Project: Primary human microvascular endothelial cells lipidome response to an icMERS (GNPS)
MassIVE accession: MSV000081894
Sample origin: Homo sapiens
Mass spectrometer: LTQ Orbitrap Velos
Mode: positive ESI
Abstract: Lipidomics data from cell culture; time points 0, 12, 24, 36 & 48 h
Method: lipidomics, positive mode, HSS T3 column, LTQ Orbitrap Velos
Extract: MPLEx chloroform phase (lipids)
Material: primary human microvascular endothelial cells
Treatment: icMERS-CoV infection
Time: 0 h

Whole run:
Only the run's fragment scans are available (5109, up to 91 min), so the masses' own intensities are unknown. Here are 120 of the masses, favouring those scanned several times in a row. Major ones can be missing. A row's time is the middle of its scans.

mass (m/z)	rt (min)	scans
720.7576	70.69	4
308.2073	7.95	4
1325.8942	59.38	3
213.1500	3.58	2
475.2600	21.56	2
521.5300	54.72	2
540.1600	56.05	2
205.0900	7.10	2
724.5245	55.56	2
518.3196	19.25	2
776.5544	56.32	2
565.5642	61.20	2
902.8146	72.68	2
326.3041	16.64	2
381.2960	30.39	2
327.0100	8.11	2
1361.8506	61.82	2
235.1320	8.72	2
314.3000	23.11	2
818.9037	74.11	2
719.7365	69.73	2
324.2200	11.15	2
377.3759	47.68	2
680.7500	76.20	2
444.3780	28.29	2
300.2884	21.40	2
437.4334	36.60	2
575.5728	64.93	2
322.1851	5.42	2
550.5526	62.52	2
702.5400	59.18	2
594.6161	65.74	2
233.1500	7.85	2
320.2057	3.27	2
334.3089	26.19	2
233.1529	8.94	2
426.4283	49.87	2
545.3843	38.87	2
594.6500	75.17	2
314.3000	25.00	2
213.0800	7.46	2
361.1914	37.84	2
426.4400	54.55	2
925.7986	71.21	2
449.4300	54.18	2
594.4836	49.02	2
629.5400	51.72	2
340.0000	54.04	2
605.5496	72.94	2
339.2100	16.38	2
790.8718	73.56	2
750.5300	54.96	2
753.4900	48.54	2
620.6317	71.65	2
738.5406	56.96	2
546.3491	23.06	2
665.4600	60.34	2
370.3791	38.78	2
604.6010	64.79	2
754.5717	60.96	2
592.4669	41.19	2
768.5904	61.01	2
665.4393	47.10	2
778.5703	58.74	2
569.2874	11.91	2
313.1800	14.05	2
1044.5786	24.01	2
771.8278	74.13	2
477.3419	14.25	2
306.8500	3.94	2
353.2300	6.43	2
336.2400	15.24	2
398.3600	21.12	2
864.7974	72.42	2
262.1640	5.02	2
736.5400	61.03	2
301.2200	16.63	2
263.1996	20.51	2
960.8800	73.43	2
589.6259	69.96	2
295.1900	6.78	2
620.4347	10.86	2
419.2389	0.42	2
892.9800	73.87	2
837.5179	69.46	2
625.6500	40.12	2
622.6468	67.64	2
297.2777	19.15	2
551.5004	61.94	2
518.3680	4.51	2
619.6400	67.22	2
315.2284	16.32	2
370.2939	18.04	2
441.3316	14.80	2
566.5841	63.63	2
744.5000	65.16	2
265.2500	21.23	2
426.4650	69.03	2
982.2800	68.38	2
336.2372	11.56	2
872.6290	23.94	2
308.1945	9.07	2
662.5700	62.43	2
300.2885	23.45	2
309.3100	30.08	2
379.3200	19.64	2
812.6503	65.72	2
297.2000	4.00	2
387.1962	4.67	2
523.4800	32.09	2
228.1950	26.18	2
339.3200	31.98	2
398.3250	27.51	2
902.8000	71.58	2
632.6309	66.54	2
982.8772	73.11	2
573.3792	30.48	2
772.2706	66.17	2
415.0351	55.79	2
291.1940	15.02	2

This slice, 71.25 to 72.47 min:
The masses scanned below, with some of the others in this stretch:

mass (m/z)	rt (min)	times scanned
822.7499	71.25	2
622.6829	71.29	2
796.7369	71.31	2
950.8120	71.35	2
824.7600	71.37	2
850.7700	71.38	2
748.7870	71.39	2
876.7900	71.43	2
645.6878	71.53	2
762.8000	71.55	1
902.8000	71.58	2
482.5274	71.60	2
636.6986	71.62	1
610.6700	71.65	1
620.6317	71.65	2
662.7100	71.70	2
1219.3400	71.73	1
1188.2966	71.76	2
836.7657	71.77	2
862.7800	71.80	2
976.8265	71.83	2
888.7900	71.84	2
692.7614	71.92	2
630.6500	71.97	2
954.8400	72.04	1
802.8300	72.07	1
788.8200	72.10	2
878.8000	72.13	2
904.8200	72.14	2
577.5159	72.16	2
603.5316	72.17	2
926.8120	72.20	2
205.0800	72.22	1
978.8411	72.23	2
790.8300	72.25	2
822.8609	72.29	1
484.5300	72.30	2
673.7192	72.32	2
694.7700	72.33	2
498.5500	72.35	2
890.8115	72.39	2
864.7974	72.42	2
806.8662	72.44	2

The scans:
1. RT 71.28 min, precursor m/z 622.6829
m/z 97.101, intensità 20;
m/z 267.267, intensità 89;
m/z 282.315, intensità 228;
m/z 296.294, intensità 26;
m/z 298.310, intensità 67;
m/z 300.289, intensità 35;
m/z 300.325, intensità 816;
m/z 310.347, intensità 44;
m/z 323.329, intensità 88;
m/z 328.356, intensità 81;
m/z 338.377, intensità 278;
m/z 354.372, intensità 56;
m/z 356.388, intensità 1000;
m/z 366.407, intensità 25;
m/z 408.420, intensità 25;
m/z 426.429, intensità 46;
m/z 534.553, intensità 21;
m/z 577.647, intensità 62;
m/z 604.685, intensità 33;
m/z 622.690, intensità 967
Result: No confident formula. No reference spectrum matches.

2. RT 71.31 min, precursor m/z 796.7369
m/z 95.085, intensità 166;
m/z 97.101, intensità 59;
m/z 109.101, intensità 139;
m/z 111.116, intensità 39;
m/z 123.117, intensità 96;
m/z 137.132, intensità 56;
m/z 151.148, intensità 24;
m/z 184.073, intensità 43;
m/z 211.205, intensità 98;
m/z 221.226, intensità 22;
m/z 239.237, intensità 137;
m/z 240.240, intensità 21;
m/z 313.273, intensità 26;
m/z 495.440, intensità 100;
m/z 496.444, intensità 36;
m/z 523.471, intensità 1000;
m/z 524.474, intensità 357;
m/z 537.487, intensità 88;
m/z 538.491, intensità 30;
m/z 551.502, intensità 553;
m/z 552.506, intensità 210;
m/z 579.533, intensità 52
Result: [M+NH4]+ of TG 46:0, C49H94O6 (rule-based lipid annotation).
Peaks: 95.085 = C7H11+; 97.101 = C7H13+; 109.101 = C8H13+; 123.117 = C9H15+; 137.132 = C10H17+; 211.205 = C14H27O+; 239.237 = C16H31O+; 495.440 = C31H59O4+; 523.471 = C33H63O4+; 537.487 = C34H65O4+; 551.502 = C35H67O4+; 579.533 = C37H71O4+

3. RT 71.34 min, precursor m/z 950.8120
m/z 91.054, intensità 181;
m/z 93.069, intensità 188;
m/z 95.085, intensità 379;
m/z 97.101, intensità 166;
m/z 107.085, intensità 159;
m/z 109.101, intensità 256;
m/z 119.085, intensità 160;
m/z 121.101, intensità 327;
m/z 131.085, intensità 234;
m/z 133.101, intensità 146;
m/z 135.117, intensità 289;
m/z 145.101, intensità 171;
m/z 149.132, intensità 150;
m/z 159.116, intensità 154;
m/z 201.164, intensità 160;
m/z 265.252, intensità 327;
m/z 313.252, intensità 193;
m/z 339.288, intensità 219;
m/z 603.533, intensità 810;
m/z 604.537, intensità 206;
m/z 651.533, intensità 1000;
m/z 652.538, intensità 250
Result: [M+NH4]+ of TG 58:7, C61H104O6 (rule-based lipid annotation).
Peaks: 91.054 = C7H7+; 93.069 = C7H9+; 95.085 = C7H11+; 97.101 = C7H13+; 107.085 = C8H11+; 109.101 = C8H13+; 119.085 = C9H11+; 121.101 = C9H13+; 131.085 = C10H11+; 133.101 = C10H13+; 135.117 = C10H15+; 145.101 = C11H13+; 149.132 = C11H17+; 159.116 = C12H15+; 201.164 = C15H21+; 265.252 = C18H33O+; 313.252 = C22H33O+; 339.288 = C21H39O3+; 603.533 = C39H71O4+; 651.533 = C43H71O4+

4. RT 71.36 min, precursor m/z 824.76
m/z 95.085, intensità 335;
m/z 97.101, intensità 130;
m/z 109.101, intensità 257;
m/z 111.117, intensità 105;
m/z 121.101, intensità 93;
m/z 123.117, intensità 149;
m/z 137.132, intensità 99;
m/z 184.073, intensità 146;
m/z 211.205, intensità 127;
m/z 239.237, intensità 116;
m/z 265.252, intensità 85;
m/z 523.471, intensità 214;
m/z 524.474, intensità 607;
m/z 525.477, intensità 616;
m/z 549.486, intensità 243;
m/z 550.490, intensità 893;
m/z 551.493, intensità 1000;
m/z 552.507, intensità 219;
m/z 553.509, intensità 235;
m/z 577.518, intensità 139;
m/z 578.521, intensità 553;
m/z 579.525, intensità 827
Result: Tentative composition C51H100NO6+. What was isolated is the M+2 isotope of that ion.

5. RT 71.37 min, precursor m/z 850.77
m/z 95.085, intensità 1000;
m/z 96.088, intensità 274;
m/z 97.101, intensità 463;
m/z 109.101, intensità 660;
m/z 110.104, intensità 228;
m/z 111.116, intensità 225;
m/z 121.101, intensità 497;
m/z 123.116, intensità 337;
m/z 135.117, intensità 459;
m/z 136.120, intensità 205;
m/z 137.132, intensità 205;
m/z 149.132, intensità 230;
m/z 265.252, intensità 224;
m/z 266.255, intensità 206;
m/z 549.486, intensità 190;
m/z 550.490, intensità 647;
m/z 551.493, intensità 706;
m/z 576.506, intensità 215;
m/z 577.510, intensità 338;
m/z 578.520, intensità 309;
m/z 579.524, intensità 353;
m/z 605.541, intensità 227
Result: By mass alone: 149.132 C11H17+, 137.132 C10H17+, 135.117 C10H15+, 123.116 C9H15+, 121.101 C9H13+, 111.116 C8H15+, 109.101 C8H13+, 97.101 C7H13+, 95.085 C7H11+. No confident formula. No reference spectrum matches.

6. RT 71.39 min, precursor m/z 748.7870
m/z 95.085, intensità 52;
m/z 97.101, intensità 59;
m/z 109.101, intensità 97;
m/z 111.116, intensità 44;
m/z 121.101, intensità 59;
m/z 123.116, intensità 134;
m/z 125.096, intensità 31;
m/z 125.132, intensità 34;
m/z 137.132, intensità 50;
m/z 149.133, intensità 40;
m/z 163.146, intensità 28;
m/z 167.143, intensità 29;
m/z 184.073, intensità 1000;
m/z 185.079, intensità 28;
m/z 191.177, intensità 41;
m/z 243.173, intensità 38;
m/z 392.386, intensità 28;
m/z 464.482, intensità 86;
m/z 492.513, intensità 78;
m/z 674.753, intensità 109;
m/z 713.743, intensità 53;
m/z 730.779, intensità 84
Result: By mass alone: 137.132 C10H17+, 123.116 C9H15+, 121.101 C9H13+, 109.101 C8H13+, 97.101 C7H13+, 95.085 C7H11+. No confident formula. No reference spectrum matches.

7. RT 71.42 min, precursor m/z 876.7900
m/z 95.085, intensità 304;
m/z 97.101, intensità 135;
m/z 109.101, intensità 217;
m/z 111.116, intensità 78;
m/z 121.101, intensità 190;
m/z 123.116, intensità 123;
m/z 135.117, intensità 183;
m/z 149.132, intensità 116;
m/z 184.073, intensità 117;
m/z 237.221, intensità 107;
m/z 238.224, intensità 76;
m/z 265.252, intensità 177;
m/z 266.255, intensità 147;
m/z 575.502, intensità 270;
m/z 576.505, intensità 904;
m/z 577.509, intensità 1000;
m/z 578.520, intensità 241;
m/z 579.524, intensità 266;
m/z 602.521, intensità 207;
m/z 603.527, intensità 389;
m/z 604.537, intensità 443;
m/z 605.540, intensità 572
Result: By mass alone: 149.132 C11H17+, 135.117 C10H15+, 123.116 C9H15+, 121.101 C9H13+, 111.116 C8H15+, 109.101 C8H13+, 97.101 C7H13+, 95.085 C7H11+. No confident formula. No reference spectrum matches.

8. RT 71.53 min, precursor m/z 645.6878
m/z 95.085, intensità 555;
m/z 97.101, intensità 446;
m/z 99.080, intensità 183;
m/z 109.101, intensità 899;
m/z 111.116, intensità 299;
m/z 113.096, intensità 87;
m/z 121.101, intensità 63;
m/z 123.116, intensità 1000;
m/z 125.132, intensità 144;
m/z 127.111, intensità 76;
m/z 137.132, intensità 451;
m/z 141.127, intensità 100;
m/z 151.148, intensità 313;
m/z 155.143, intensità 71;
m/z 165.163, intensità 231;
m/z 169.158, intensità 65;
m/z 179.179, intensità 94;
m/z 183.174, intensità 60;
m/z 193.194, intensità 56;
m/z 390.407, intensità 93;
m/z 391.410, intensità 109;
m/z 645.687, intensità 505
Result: By mass alone: 169.158 C11H21O+, 165.163 C12H21+, 155.143 C10H19O+, 151.148 C11H19+, 141.127 C9H17O+, 137.132 C10H17+, 127.111 C8H15O+, 125.132 C9H17+, 123.116 C9H15+, 121.101 C9H13+, 113.096 C7H13O+, 111.116 C8H15+, 109.101 C8H13+, 99.080 C6H11O+, 97.101 C7H13+, 95.085 C7H11+. No confident formula. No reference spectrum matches.

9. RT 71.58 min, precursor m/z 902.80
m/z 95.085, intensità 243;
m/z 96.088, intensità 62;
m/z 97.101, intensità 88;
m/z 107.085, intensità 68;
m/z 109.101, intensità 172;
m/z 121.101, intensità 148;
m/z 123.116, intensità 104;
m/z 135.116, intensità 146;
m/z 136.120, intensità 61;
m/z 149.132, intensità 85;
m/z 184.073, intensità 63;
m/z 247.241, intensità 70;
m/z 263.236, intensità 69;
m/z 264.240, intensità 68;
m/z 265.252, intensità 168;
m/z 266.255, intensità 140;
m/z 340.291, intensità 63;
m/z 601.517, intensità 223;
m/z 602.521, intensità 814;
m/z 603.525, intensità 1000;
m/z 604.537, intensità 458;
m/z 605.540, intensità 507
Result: By mass alone: 149.132 C11H17+, 135.116 C10H15+, 123.116 C9H15+, 121.101 C9H13+, 109.101 C8H13+, 107.085 C8H11+, 97.101 C7H13+, 95.085 C7H11+. No confident formula. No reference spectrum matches.

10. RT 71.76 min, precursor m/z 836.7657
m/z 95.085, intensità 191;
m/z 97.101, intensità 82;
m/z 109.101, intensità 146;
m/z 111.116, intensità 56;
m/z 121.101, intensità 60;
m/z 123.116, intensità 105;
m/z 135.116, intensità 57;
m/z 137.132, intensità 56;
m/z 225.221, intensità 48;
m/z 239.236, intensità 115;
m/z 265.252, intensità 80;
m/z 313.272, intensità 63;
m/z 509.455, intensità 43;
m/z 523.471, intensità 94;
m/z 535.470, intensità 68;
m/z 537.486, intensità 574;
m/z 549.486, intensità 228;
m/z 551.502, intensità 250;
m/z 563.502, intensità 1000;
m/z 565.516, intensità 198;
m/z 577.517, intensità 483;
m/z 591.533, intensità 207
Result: triacylglycerol; TG 49:1; C52H98O6; [M+NH4]+.
Peaks: 95.085 = C7H11+; 97.101 = C7H13+; 109.101 = C8H13+; 111.116 = C8H15+; 121.101 = C9H13+; 123.116 = C9H15+; 135.116 = C10H15+; 137.132 = C10H17+; 225.221 = C15H29O+; 239.236 = C16H31O+; 265.252 = C18H33O+; 313.272 = C19H37O3+; 509.455 = C32H61O4+; 523.471 = C33H63O4+; 535.470 = C34H63O4+; 537.486 = C34H65O4+; 549.486 = C35H65O4+; 551.502 = C35H67O4+; 563.502 = C36H67O4+; 565.516 = C36H69O4+; 577.517 = C37H69O4+; 591.533 = C38H71O4+

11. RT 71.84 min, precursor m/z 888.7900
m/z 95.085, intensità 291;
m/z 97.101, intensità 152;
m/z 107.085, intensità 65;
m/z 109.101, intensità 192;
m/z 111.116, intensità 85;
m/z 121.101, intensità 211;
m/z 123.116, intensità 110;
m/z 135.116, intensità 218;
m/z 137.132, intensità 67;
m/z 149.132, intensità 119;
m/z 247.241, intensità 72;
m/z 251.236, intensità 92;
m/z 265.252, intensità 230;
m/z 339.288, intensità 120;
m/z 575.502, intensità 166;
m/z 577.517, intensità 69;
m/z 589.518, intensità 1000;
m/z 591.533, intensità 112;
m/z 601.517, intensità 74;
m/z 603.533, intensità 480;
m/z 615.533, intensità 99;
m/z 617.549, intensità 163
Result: By mass alone: 149.132 C11H17+, 137.132 C10H17+, 135.116 C10H15+, 123.116 C9H15+, 121.101 C9H13+, 111.116 C8H15+, 109.101 C8H13+, 107.085 C8H11+, 97.101 C7H13+, 95.085 C7H11+. No confident formula. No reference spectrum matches.

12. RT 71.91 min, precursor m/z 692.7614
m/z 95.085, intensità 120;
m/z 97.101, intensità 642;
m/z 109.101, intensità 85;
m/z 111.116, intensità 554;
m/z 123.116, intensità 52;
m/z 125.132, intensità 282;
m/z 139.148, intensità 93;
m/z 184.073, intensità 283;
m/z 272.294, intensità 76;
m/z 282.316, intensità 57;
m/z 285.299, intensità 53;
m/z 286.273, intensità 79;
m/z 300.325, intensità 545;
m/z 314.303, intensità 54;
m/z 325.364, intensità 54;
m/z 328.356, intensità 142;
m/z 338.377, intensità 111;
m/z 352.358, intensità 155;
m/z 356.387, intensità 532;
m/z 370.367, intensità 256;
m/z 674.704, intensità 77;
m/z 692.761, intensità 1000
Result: Reads as inorganic or metal-containing ion. This scan alone may not settle the call. (p = 0.78)

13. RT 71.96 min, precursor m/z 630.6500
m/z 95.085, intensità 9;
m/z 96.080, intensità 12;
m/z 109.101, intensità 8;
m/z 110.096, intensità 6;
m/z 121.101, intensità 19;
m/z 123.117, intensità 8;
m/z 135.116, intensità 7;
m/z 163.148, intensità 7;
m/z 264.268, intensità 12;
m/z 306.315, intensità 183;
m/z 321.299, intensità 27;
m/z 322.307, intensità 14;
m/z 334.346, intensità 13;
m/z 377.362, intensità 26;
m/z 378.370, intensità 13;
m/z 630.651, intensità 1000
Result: By mass alone: 121.101 C9H13+, 96.080 C6H10N+. No confident formula. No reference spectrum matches.

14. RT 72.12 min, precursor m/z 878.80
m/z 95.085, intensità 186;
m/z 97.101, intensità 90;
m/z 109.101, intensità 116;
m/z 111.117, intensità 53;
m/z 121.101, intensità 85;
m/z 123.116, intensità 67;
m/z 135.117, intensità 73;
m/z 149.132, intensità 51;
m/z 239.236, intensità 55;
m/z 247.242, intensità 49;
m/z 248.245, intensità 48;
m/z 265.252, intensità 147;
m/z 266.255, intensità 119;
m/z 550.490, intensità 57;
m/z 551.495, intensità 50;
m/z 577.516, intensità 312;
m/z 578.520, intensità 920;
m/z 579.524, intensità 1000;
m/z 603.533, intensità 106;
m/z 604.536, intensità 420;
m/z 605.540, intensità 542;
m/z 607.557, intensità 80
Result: By mass alone: 149.132 C11H17+, 135.117 C10H15+, 123.116 C9H15+, 121.101 C9H13+, 111.117 C8H15+, 109.101 C8H13+, 97.101 C7H13+, 95.085 C7H11+. No confident formula. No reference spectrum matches.

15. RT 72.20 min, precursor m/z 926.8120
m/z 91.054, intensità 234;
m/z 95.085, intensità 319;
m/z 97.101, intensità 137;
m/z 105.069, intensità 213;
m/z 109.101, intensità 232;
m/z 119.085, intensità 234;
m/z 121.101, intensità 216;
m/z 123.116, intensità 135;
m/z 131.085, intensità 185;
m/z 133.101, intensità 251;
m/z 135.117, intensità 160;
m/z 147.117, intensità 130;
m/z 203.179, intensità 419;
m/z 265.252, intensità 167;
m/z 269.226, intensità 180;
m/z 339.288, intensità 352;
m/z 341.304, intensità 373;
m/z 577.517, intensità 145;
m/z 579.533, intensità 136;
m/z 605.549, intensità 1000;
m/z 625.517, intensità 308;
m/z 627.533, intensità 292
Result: Level 3: TG 56:5 | C59H104O6 | [M+NH4]+.
Peaks: 91.054 = C7H7+; 95.085 = C7H11+; 97.101 = C7H13+; 105.069 = C8H9+; 109.101 = C8H13+; 119.085 = C9H11+; 121.101 = C9H13+; 123.116 = C9H15+; 131.085 = C10H11+; 133.101 = C10H13+; 135.117 = C10H15+; 147.117 = C11H15+; 203.179 = C15H23+; 265.252 = C18H33O+; 269.226 = C20H29+; 339.288 = C21H39O3+; 341.304 = C21H41O3+; 577.517 = C37H69O4+; 579.533 = C37H71O4+; 605.549 = C39H73O4+; 625.517 = C41H69O4+; 627.533 = C41H71O4+

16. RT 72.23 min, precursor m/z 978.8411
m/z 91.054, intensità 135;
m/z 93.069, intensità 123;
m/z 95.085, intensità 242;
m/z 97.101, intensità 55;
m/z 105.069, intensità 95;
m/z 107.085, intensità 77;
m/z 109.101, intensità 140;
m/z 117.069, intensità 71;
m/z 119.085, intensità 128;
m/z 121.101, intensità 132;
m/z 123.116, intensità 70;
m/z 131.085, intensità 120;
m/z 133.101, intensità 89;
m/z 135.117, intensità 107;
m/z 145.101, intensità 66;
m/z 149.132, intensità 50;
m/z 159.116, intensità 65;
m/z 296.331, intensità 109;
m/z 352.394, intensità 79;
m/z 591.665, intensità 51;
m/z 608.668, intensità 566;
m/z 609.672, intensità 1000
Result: By mass alone: 159.116 C12H15+, 149.132 C11H17+, 145.101 C11H13+, 135.117 C10H15+, 133.101 C10H13+, 131.085 C10H11+, 123.116 C9H15+, 121.101 C9H13+, 119.085 C9H11+, 117.069 C9H9+, 109.101 C8H13+, 107.085 C8H11+, 105.069 C8H9+, 97.101 C7H13+, 95.085 C7H11+, 93.069 C7H9+, 91.054 C7H7+. No confident formula. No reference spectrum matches.

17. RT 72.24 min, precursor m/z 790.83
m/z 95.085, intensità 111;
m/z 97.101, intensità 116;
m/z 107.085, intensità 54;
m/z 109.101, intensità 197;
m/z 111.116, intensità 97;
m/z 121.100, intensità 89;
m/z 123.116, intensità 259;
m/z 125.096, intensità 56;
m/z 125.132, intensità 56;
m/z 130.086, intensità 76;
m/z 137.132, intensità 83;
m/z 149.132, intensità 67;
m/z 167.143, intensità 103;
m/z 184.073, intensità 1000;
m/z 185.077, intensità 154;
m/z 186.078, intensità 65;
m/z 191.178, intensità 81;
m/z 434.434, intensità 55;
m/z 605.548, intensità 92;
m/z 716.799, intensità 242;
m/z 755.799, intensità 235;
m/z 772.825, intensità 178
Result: By mass alone: 167.143 C11H19O+, 149.132 C11H17+, 137.132 C10H17+, 130.086 C6H12NO2+, 125.132 C9H17+, 125.096 C8H13O+, 123.116 C9H15+, 121.100 C9H13+, 111.116 C8H15+, 109.101 C8H13+, 107.085 C8H11+, 97.101 C7H13+, 95.085 C7H11+. No confident formula. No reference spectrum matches.

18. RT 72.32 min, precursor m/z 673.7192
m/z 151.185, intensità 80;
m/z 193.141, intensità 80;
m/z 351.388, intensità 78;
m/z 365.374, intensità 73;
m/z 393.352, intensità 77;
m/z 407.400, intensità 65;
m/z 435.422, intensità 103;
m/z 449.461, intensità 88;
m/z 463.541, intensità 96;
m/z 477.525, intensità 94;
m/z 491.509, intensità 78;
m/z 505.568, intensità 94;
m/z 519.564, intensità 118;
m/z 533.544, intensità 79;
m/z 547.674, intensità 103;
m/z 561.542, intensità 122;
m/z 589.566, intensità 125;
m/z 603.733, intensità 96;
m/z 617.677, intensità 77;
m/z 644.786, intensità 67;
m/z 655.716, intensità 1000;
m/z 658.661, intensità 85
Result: Reads as inorganic or metal-containing ion. (p = 0.65)

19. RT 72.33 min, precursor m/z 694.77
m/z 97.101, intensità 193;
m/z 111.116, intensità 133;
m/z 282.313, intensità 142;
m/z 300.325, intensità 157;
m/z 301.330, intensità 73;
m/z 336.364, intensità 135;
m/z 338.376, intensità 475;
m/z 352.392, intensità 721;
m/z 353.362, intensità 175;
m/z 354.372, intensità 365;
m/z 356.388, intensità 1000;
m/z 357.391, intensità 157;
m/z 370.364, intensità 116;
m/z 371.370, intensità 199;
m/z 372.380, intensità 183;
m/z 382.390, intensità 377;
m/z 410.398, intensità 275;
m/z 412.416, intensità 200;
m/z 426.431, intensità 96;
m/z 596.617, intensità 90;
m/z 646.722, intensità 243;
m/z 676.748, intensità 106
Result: By mass alone: 111.116 C8H15+, 97.101 C7H13+. No confident formula. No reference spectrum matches.

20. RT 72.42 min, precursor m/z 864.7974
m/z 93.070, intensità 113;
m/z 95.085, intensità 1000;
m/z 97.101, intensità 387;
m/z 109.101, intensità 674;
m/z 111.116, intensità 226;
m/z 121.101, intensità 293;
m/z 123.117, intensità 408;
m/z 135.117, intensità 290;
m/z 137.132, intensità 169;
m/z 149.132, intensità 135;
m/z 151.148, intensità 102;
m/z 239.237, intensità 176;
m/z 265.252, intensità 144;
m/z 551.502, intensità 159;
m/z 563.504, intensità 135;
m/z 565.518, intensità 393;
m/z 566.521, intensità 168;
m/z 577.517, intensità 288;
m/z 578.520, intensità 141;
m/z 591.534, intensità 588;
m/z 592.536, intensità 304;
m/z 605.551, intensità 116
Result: Lipid: TG 51:1 (C54H102O6, [M+NH4]+).
Peaks: 93.070 = C7H9+; 95.085 = C7H11+; 97.101 = C7H13+; 109.101 = C8H13+; 111.116 = C8H15+; 121.101 = C9H13+; 123.117 = C9H15+; 135.117 = C10H15+; 137.132 = C10H17+; 149.132 = C11H17+; 151.148 = C11H19+; 239.237 = C16H31O+; 265.252 = C18H33O+; 551.502 = C35H67O4+; 565.518 = C36H69O4+; 577.517 = C37H69O4+; 591.534 = C38H71O4+; 605.551 = C39H73O4+

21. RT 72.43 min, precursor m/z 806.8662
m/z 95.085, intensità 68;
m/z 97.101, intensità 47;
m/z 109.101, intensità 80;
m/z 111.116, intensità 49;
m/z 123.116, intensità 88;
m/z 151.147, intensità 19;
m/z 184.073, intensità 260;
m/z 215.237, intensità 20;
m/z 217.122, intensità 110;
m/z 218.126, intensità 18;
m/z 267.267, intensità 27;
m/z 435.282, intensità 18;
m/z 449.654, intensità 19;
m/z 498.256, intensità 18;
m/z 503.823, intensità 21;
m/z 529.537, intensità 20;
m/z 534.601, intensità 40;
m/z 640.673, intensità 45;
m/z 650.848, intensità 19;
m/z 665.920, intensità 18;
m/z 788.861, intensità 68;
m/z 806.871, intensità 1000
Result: By mass alone: 123.116 C9H15+, 111.116 C8H15+, 109.101 C8H13+, 97.101 C7H13+, 95.085 C7H11+. No confident formula. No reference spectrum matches.

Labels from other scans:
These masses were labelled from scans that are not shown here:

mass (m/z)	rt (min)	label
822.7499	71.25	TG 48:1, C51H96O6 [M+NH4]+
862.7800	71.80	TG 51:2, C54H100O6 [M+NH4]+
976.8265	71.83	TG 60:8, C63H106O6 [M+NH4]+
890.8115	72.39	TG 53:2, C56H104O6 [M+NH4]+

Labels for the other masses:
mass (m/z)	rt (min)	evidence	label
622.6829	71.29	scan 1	no label
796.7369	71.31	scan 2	TG 46:0, C49H94O6 [M+NH4]+
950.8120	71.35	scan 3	TG 58:7, C61H104O6 [M+NH4]+
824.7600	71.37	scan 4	perhaps an isotope peak of C51H100NO6+
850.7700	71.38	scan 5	no label
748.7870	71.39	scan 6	no label
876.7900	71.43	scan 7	no label
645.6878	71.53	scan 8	no label
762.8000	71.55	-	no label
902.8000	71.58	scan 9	no label
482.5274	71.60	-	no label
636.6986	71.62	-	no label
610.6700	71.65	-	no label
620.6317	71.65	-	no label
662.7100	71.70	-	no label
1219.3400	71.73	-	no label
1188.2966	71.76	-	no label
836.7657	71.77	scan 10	TG 49:1, C52H98O6 [M+NH4]+
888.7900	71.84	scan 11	no label
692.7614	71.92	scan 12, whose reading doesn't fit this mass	no label
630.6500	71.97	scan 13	no label
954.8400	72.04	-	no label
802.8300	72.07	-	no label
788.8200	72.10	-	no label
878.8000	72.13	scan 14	no label
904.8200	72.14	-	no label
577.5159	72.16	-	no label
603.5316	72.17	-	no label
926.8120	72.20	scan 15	TG 56:5, C59H104O6 [M+NH4]+
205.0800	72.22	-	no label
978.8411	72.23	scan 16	no label
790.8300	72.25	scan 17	no label
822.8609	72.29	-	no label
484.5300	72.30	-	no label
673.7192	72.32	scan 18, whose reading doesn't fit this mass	no label
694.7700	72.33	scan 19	no label
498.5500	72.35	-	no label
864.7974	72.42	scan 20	TG 51:1, C54H102O6 [M+NH4]+
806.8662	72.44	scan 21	no label